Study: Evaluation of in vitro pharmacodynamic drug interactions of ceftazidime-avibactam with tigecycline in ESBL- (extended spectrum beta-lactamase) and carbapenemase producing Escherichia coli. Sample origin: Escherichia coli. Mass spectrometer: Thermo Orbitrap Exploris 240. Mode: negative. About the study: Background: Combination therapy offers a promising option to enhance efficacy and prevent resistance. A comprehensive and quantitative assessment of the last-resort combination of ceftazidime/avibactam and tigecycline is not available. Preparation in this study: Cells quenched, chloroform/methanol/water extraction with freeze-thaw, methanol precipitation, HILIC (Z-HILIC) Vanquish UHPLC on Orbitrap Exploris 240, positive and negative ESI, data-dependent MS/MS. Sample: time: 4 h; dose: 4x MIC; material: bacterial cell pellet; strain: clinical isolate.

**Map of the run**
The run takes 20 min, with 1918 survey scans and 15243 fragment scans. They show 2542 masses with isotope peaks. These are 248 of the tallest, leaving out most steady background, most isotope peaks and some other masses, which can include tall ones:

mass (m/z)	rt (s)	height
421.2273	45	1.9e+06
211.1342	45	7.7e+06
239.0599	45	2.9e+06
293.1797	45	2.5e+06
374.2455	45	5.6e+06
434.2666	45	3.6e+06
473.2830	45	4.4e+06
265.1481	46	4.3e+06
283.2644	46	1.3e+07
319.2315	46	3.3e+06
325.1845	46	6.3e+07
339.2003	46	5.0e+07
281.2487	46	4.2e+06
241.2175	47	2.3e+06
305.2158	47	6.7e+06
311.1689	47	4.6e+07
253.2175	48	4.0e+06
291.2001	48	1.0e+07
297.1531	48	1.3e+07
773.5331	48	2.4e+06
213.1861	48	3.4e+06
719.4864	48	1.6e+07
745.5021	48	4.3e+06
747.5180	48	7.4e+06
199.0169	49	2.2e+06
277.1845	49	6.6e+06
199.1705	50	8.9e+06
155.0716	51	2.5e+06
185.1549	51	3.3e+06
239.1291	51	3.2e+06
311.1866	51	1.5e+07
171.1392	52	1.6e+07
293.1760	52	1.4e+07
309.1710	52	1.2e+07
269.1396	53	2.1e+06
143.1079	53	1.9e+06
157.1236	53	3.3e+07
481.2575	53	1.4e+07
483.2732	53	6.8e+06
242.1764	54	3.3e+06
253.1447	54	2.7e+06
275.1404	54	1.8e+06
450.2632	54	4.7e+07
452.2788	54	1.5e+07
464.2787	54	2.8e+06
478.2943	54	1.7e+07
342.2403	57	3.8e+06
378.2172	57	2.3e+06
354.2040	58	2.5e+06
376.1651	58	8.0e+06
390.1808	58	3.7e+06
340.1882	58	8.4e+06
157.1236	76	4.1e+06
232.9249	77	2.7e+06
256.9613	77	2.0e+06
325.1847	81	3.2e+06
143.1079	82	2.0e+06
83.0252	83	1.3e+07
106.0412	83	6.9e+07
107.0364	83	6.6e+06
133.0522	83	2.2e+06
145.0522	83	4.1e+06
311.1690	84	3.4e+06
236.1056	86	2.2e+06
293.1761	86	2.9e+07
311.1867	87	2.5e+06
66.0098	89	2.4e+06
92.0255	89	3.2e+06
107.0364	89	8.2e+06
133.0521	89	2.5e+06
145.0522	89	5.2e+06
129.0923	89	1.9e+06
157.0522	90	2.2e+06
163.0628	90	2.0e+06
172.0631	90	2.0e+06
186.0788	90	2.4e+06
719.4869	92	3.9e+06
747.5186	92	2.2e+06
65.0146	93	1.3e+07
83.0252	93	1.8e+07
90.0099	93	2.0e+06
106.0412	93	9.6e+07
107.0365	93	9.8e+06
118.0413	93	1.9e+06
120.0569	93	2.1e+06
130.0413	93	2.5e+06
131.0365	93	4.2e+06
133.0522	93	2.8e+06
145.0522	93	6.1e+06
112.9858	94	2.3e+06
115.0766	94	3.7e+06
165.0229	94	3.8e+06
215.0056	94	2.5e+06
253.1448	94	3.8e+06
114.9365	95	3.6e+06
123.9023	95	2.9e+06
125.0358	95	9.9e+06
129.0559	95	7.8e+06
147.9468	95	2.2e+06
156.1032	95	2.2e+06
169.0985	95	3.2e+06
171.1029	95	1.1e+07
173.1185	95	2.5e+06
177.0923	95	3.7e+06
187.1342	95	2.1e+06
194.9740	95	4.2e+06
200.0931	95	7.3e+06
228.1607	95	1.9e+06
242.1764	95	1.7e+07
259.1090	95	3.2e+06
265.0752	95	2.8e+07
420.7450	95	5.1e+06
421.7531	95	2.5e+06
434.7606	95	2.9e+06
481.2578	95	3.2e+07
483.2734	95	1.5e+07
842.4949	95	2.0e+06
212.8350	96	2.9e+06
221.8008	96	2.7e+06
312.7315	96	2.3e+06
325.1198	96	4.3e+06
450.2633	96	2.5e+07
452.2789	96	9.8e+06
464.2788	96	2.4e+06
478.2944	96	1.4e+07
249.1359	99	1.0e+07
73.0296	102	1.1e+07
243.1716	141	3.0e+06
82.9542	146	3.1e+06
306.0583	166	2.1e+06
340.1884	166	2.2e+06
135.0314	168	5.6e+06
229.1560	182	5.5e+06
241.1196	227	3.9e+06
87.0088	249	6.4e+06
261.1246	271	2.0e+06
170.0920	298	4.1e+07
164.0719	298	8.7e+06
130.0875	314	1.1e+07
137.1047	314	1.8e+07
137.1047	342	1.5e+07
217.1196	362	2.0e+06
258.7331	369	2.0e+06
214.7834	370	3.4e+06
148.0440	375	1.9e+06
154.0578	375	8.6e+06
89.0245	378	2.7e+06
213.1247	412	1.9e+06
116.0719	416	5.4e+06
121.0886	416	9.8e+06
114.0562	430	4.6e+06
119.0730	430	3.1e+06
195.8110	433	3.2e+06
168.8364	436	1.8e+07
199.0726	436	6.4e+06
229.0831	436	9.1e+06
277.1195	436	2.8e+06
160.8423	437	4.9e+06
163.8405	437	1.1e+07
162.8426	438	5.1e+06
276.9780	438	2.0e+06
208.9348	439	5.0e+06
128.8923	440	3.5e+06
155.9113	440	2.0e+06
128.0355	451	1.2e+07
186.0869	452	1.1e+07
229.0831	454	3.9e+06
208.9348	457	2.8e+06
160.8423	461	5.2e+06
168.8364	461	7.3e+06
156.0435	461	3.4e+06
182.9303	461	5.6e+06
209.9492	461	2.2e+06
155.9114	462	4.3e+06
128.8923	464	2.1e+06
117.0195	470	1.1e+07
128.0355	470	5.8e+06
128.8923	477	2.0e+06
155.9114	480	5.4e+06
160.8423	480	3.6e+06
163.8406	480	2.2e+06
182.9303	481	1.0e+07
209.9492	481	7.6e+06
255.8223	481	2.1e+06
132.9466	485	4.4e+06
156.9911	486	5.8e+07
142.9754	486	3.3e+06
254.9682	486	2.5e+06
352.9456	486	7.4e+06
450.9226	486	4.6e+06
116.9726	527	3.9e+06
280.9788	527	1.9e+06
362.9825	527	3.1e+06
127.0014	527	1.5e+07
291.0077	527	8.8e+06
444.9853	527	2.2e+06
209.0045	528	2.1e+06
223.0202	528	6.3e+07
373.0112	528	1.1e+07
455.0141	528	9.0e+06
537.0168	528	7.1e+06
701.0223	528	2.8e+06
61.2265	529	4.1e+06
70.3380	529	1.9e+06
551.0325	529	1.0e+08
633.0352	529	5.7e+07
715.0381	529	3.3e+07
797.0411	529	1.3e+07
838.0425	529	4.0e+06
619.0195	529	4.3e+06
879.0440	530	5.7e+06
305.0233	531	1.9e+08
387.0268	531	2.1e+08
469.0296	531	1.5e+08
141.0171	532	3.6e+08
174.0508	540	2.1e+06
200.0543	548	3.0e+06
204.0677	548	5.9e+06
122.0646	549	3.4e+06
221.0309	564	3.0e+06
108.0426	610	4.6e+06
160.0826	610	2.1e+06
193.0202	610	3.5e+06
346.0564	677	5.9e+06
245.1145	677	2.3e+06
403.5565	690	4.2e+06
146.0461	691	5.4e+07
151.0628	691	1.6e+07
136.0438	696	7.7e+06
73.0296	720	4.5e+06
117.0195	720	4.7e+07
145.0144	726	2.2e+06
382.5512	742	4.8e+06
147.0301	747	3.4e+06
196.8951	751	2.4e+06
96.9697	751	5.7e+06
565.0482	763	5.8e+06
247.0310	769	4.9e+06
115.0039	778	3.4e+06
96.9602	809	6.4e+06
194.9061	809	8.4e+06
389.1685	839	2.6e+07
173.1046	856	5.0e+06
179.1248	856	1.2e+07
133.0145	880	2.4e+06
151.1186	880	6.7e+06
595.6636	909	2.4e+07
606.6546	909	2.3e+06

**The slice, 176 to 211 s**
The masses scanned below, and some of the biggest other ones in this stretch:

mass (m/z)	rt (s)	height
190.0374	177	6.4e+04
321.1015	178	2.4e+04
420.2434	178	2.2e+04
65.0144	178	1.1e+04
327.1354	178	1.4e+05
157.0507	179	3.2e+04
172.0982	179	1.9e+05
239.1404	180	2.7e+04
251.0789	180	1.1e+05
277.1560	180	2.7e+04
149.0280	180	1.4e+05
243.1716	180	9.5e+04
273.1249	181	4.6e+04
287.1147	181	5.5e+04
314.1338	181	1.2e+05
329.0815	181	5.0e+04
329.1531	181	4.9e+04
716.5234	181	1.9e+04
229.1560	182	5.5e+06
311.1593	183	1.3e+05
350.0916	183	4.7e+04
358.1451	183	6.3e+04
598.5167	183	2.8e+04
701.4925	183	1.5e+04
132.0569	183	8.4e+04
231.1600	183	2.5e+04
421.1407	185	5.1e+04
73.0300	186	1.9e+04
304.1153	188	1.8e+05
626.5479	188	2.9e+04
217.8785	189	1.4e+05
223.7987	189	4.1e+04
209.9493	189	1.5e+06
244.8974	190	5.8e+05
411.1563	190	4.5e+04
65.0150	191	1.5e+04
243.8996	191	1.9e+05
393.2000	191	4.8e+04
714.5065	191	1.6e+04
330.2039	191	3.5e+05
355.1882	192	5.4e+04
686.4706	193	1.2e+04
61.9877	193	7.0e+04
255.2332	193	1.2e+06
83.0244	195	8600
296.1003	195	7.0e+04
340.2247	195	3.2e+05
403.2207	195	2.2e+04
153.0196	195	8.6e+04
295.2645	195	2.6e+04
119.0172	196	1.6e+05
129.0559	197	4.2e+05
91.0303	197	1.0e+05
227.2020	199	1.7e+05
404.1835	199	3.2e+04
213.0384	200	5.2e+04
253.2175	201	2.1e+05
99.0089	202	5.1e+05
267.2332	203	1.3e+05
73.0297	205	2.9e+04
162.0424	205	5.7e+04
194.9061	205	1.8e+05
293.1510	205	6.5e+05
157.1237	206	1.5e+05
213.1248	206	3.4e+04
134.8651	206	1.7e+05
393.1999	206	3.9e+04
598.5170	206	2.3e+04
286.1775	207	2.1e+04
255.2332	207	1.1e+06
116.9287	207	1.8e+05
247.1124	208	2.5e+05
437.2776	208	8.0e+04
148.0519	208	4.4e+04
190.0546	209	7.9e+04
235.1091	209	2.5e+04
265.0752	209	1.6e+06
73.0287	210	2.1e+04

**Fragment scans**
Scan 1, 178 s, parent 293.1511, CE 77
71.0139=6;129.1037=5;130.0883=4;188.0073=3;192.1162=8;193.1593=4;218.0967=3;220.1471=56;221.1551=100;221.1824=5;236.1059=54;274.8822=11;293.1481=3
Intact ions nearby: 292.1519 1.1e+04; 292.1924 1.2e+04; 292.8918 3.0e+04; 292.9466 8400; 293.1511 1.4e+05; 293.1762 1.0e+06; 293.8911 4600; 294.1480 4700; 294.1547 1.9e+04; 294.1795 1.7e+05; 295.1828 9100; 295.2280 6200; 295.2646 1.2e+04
Formula candidates: C15H21N2O4-, score 0.95. If C15H21N2O4-: peaks explained: 221.1551 C14H21O2-, 130.0883 C6H12NO2-, 129.1037 C6H13N2O-, 71.0139 C3H3O2-. The spectrum may be mixed.

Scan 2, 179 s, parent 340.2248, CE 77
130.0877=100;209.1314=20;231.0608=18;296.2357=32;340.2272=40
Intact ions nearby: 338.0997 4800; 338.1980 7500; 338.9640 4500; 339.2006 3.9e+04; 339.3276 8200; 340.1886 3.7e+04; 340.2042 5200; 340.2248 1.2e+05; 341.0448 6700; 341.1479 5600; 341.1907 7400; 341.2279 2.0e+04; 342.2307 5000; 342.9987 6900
Neutral losses: CO2 to 296.2357. Assigned product ions: 296.2357 C16H30N3O2-, 130.0877 C6H12NO2-. Tentative composition C17H30N3O4-. Class: Carboxylic acids and derivatives.

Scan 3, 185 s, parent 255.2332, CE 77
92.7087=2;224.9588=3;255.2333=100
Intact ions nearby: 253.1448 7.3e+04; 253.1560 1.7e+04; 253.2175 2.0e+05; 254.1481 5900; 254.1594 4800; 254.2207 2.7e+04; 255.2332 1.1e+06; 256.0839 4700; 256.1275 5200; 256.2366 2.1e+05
Composition C16H31O2-; not identified further. This scan alone may not settle the call.

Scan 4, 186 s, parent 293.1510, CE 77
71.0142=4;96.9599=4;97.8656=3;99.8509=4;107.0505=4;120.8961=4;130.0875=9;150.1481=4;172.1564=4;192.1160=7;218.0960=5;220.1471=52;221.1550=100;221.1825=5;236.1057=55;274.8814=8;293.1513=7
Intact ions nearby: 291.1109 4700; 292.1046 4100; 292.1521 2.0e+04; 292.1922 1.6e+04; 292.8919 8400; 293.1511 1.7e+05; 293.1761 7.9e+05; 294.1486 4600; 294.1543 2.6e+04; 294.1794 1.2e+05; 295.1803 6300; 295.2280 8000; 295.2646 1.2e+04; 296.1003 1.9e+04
Formula candidates: C15H21N2O4-, score 0.93. Top candidate: [M-H]- of C15H22N2O4. If C15H21N2O4-: fragments: 221.1550 C14H21O2-, 130.0875 C6H12NO2-, 71.0142 C3H3O2-. The spectrum may be mixed.

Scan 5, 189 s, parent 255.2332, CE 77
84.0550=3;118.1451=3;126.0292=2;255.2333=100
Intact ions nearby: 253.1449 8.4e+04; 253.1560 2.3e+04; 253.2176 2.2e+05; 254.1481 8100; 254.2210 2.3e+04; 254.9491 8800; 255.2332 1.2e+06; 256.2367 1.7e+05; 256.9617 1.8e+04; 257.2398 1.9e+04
Composition C16H31O2-; not identified further.

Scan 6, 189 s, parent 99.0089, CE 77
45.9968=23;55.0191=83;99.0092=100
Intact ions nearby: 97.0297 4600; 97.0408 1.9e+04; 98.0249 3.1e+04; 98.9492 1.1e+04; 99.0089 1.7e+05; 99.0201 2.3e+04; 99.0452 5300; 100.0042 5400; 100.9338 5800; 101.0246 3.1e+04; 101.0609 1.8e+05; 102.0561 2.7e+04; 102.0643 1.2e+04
Neutral losses: CO2 to 55.0191. C4H3O3-; most likely C4H4O3 as [M-H]-. No structure assigned. This scan alone may not settle the call.
Ranked candidates for C4H4O3 [M-H]-: Succinic anhydride, O=C1CCC(=O)O1 0.29 | 4-oxobut-3-enoic acid, O=C=CCC(=O)O 0.04 | 3-methyloxirene-2-carboxylic acid, CC1=C(C(=O)O)O1 0.04 | 2H-oxete-3-carboxylic acid, O=C(O)C1=COC1 0.03 | other 0.60

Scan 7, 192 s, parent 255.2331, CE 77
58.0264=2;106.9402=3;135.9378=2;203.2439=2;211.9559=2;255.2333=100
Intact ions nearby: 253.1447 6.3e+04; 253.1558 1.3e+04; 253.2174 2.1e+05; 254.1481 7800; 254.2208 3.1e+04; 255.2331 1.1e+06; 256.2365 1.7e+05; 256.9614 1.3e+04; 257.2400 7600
Composition C16H31O2-; not identified further.

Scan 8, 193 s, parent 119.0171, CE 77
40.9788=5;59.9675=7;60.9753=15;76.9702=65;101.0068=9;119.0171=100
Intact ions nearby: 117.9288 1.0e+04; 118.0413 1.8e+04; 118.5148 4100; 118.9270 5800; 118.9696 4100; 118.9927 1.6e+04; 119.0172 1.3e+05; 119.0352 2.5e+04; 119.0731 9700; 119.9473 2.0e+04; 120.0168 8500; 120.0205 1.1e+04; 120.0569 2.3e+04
Neutral losses: H2O to 101.0068, C3H6 to 76.9702. Fragments: 101.0068 C4H5OS-, 76.9702 CHO2S-, 60.9753 CHOS-. Tentative composition C4H7O2S-.

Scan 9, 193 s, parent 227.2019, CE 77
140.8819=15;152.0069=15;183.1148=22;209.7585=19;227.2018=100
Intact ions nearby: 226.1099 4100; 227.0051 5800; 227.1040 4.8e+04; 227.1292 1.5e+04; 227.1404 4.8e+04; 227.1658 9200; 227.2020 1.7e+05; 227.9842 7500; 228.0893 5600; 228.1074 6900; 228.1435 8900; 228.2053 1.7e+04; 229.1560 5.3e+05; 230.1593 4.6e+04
Composition C14H27O2-; not identified further.

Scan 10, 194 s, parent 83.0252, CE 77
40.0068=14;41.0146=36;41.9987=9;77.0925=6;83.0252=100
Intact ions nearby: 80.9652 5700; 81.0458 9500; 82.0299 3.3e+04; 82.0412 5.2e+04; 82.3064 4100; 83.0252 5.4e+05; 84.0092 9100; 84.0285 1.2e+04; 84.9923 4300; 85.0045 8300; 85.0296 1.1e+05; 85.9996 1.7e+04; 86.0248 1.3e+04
C3H3N2O-; most likely C3H4N2O as [M-H]-. No structure assigned.
Ranked candidates for C3H4N2O [M-H]-: N-cyanoacetamide, CC(=O)NC#N 0.24 | other 0.76

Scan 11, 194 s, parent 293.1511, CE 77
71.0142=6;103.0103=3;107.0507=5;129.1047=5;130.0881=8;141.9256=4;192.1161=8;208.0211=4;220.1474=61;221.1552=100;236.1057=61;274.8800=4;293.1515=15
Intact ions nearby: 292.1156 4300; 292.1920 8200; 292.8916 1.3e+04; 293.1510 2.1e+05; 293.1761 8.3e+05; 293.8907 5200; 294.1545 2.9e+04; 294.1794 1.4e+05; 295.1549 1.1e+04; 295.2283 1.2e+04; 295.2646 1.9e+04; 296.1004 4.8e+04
Unassigned. The spectrum may be mixed.

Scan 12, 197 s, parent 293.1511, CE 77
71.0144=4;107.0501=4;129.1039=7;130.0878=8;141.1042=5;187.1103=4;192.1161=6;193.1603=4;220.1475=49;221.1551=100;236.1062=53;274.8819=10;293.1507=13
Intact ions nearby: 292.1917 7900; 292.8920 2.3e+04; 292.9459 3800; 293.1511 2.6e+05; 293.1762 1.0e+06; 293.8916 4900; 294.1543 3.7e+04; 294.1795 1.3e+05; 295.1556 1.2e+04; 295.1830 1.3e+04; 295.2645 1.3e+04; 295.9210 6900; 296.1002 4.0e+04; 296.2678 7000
Formula candidates: C15H21N2O4-, score 0.96. Top candidate: [M-H]- of C15H22N2O4. If C15H21N2O4-: fragment formulas: 221.1551 C14H21O2-, 141.1042 C7H13N2O-, 130.0878 C6H12NO2-, 129.1039 C6H13N2O-. The spectrum may be mixed.

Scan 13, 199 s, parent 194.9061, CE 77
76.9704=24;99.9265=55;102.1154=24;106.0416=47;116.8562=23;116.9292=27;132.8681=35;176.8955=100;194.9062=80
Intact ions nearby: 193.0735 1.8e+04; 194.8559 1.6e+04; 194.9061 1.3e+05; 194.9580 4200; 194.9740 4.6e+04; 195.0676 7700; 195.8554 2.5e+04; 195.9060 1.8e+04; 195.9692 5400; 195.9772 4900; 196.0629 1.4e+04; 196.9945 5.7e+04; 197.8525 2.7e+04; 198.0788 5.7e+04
Reads as inorganic or metal-containing ion.

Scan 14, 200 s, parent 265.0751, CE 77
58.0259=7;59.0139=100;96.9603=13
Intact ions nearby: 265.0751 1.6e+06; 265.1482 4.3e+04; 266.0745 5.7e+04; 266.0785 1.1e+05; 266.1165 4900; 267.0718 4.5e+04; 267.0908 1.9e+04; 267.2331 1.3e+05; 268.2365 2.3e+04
Assigned product ions: 96.9603 HO4S-, 59.0139 C2H3O2-. Tentative composition C10H17O6S-.

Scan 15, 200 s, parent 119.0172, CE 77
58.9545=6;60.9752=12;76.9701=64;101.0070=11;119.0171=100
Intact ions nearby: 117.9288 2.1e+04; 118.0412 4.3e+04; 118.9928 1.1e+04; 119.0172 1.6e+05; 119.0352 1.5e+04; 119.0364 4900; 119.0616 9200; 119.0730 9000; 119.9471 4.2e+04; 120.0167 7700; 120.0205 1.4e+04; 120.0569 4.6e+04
Neutral losses: H2O to 101.0070, C3H6 to 76.9701. Fragment formulas: 101.0070 C4H5OS-, 76.9701 CHO2S-, 60.9752 CHOS-. Tentative composition C4H7O2S-.

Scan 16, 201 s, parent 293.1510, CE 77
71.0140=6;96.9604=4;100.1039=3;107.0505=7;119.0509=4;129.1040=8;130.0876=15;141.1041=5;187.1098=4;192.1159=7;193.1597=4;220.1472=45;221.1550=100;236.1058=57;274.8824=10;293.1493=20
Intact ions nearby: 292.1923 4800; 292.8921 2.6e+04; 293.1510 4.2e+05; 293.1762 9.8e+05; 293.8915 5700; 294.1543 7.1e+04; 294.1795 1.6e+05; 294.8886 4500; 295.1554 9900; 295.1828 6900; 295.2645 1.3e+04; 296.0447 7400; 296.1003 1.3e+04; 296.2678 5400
Formula candidates: C15H21N2O4-, score 0.96. Top candidate: [M-H]- of C15H22N2O4. The spectrum may be mixed.

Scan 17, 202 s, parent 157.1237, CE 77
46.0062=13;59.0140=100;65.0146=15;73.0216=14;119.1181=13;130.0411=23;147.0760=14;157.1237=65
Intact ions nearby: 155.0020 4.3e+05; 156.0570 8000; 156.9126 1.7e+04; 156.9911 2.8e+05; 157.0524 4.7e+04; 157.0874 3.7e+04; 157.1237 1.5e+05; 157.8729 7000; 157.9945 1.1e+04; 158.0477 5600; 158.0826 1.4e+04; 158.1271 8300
C9H17O2-; most likely C9H18O2 as [M-H]-. No structure assigned.
Ranked candidates for C9H18O2 [M-H]-: 3,5,5-trimethyl-hexanoic acid, CC(CC(=O)O)CC(C)(C)C 0.10 | other 0.90

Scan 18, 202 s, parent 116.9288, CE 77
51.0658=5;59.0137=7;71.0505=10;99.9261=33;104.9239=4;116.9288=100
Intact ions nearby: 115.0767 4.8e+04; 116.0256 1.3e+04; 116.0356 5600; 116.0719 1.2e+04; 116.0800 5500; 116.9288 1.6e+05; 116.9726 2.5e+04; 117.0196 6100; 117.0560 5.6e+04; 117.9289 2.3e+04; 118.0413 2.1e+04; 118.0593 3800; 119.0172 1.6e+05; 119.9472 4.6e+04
No confident match or formula.

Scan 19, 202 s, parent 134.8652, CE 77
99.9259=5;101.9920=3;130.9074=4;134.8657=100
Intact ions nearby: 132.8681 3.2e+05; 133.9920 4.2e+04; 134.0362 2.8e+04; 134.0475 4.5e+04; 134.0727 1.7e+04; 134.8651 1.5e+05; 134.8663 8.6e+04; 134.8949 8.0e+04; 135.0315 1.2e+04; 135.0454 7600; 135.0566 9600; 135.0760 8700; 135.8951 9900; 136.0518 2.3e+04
Reads as inorganic or metal-containing ion. This scan alone may not settle the call. The spectrum may be mixed.

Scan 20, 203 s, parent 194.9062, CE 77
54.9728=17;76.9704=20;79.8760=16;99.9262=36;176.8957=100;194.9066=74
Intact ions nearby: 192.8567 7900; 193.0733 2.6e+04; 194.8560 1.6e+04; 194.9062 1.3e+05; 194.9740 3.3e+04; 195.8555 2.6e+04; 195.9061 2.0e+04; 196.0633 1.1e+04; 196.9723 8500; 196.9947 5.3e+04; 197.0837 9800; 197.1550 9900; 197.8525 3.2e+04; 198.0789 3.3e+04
Reads as inorganic or metal-containing ion.

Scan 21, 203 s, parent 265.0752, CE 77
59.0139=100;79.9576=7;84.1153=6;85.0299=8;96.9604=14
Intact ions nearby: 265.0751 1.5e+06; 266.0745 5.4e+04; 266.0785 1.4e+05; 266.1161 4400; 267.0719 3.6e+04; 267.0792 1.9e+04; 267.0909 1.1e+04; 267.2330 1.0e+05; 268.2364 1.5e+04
C10H17O6S-; most likely C10H18O6S as [M-H]-. No structure assigned. This scan alone may not settle the call.

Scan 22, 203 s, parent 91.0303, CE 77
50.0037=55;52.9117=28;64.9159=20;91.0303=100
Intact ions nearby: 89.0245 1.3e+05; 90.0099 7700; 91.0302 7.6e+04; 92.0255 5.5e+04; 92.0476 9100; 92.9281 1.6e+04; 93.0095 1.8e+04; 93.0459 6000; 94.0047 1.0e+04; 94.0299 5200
C5H3N2-; most likely C5H4N2 as [M-H]-. No structure assigned.
Ranked candidates for C5H4N2 [M-H]-: Pyrrole-2-carbonitrile, N#Cc1ccc[nH]1 0.37 | 1H-pyrrole-3-carbonitrile, N#Cc1cc[nH]c1 0.06 | other 0.57

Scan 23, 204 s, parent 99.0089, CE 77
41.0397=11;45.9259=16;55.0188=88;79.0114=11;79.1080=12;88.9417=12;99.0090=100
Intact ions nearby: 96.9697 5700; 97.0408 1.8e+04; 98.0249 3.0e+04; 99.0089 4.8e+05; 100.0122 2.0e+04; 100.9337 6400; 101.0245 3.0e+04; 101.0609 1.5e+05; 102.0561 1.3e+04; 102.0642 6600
C4H3O3-; most likely C4H4O3 as [M-H]-. No structure assigned.
Ranked candidates for C4H4O3 [M-H]-: Succinic anhydride, O=C1CCC(=O)O1 0.35 | other 0.65

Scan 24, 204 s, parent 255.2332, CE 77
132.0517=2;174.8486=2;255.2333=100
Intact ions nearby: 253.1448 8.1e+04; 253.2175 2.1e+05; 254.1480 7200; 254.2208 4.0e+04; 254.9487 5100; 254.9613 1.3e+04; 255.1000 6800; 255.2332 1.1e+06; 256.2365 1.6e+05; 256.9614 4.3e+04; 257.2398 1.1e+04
Tentative composition C16H31O2-. This scan alone may not settle the call.

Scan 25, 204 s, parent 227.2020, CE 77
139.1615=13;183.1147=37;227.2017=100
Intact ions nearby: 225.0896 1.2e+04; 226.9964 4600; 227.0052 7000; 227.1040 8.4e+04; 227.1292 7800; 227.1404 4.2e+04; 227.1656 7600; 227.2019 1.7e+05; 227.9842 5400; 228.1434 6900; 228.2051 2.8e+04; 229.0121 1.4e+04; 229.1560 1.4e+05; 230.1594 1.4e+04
Composition C14H27O2-; not identified further. This scan alone may not settle the call.

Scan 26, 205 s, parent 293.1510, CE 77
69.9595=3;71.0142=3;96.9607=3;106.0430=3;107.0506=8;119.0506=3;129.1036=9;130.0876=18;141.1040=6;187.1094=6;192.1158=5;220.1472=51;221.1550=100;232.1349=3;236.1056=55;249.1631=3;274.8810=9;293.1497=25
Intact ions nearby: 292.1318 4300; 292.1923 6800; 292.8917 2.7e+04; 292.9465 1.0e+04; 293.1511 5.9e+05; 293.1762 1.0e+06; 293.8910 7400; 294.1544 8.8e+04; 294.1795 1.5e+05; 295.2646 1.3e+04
Formula candidates: C15H21N2O4-, score 0.96. Top candidate: [M-H]- of C15H22N2O4. The spectrum may be mixed.

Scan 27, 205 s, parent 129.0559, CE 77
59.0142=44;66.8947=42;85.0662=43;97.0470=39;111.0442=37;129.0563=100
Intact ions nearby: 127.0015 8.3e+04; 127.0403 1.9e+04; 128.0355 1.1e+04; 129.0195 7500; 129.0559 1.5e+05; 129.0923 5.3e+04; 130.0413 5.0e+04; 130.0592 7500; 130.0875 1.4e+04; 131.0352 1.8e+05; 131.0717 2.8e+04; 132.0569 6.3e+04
Neutral losses: CO2 to 85.0662. Peaks explained: 85.0662 C5H9O-, 59.0142 C2H3O2-. C6H9O3-; most likely C6H10O3 as [M-H]-. No structure assigned.

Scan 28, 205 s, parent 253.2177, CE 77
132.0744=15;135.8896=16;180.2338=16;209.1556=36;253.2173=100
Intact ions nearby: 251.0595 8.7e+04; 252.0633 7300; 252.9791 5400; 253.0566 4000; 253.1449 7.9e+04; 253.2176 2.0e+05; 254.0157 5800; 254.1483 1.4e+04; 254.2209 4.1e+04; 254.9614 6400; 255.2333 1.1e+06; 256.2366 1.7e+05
A weak lead: FA 16:1, C16H30O2, [M-H]-.

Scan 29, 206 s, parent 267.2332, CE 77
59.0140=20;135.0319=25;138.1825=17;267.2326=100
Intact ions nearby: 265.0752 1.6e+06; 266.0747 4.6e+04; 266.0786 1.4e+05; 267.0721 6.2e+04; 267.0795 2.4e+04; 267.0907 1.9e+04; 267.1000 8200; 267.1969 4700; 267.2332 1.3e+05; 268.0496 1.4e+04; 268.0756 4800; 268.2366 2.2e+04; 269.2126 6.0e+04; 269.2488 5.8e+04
Tentative composition C17H31O2-. This scan alone may not settle the call.

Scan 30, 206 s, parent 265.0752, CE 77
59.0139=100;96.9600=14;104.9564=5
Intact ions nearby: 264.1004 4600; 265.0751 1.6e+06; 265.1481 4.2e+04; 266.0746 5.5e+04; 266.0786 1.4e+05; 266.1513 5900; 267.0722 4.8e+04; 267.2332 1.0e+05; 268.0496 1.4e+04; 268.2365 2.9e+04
Assigned ions: 96.9600 HO4S-, 59.0139 C2H3O2-. Tentative composition C10H17O6S-.

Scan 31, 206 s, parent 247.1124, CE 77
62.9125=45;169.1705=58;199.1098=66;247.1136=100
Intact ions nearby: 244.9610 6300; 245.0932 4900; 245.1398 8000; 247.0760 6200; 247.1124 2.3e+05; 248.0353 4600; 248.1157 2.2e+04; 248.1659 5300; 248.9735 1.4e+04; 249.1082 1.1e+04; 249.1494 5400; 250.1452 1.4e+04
Neutral losses: CH4S to 199.1098. [M-H]- of C10H20N2O3S; a weak lead is CSCCC(NC(=O)C(N)C(C)C)C(=O)O or something close to it.

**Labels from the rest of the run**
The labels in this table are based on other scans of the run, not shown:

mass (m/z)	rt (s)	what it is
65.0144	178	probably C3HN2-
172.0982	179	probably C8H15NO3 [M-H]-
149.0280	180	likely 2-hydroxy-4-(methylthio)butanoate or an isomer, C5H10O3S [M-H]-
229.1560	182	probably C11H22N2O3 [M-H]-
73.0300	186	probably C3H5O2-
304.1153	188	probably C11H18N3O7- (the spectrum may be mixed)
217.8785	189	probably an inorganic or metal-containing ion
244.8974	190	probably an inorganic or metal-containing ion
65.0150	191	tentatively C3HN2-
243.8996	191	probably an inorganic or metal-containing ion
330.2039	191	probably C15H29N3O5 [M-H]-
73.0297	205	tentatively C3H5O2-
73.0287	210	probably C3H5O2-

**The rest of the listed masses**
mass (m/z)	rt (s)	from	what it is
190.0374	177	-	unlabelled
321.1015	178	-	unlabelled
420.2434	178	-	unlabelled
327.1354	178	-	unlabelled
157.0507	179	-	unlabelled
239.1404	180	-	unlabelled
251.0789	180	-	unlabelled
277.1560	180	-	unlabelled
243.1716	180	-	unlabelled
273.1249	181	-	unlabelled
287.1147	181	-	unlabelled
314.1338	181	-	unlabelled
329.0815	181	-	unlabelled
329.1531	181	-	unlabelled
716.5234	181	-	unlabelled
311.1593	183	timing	probably [M-H+CH3COONa]- of the molecule that gives 229.1560 (C11H22N2O3)
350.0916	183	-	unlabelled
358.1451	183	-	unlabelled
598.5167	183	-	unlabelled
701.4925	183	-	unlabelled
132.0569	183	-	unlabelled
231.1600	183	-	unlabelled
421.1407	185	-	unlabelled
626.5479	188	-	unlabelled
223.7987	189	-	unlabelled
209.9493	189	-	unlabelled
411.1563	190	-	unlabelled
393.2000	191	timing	probably [M+NO3]- of the molecule that gives 330.2039 (C15H29N3O5)
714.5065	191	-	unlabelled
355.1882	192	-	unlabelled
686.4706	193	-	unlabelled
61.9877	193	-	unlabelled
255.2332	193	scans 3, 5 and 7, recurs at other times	probably C16H31O2- (perhaps background, or a peak's tail)
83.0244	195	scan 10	probably C3H4N2O [M-H]-
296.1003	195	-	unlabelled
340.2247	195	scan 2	tentatively C17H30N3O4-
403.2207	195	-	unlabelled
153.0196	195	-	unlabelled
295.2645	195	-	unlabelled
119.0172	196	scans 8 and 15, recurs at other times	tentatively C4H7O2S- (perhaps background, or a peak's tail)
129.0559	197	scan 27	probably C6H10O3 [M-H]-
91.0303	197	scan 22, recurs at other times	probably C5H4N2 [M-H]- (perhaps background, or a peak's tail)
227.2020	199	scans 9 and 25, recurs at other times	probably C14H27O2- (perhaps background, or a peak's tail)
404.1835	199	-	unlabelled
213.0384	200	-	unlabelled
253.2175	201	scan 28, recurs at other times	tentatively FA 16:1, C16H30O2 [M-H]- (perhaps background, or a peak's tail)
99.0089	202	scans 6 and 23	probably C4H4O3 [M-H]-
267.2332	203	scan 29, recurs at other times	tentatively C17H31O2- (perhaps background, or a peak's tail)
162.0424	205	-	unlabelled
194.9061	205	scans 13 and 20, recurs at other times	probably an inorganic or metal-containing ion (perhaps background, or a peak's tail)
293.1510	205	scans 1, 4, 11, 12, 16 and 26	unlabelled
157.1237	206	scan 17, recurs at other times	probably C9H18O2 [M-H]- (perhaps background, or a peak's tail)
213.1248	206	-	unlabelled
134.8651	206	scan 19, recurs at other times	probably an inorganic or metal-containing ion (perhaps background, or a peak's tail)
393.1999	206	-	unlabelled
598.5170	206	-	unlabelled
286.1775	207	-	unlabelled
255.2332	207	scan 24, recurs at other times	tentatively C16H31O2- (perhaps background, or a peak's tail)
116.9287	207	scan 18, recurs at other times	unlabelled (perhaps background, or a peak's tail)
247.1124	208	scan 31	tentatively CSCCC(NC(=O)C(N)C(C)C)C(=O)O or an isomer, C10H20N2O3S [M-H]-
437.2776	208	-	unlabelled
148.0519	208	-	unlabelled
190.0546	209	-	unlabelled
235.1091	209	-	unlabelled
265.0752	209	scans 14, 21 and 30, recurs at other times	probably C10H18O6S [M-H]- (perhaps background, or a peak's tail)

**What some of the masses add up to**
- At 182 s, 2 masses probably come from one molecule, C11H22N2O3: 229.1560 [M-H]- and 311.1593 [M-H+CH3COONa]-.
- At 191 s, 2 masses probably come from one molecule, C15H29N3O5: 330.2039 [M-H]- and 393.2000 [M+NO3]-.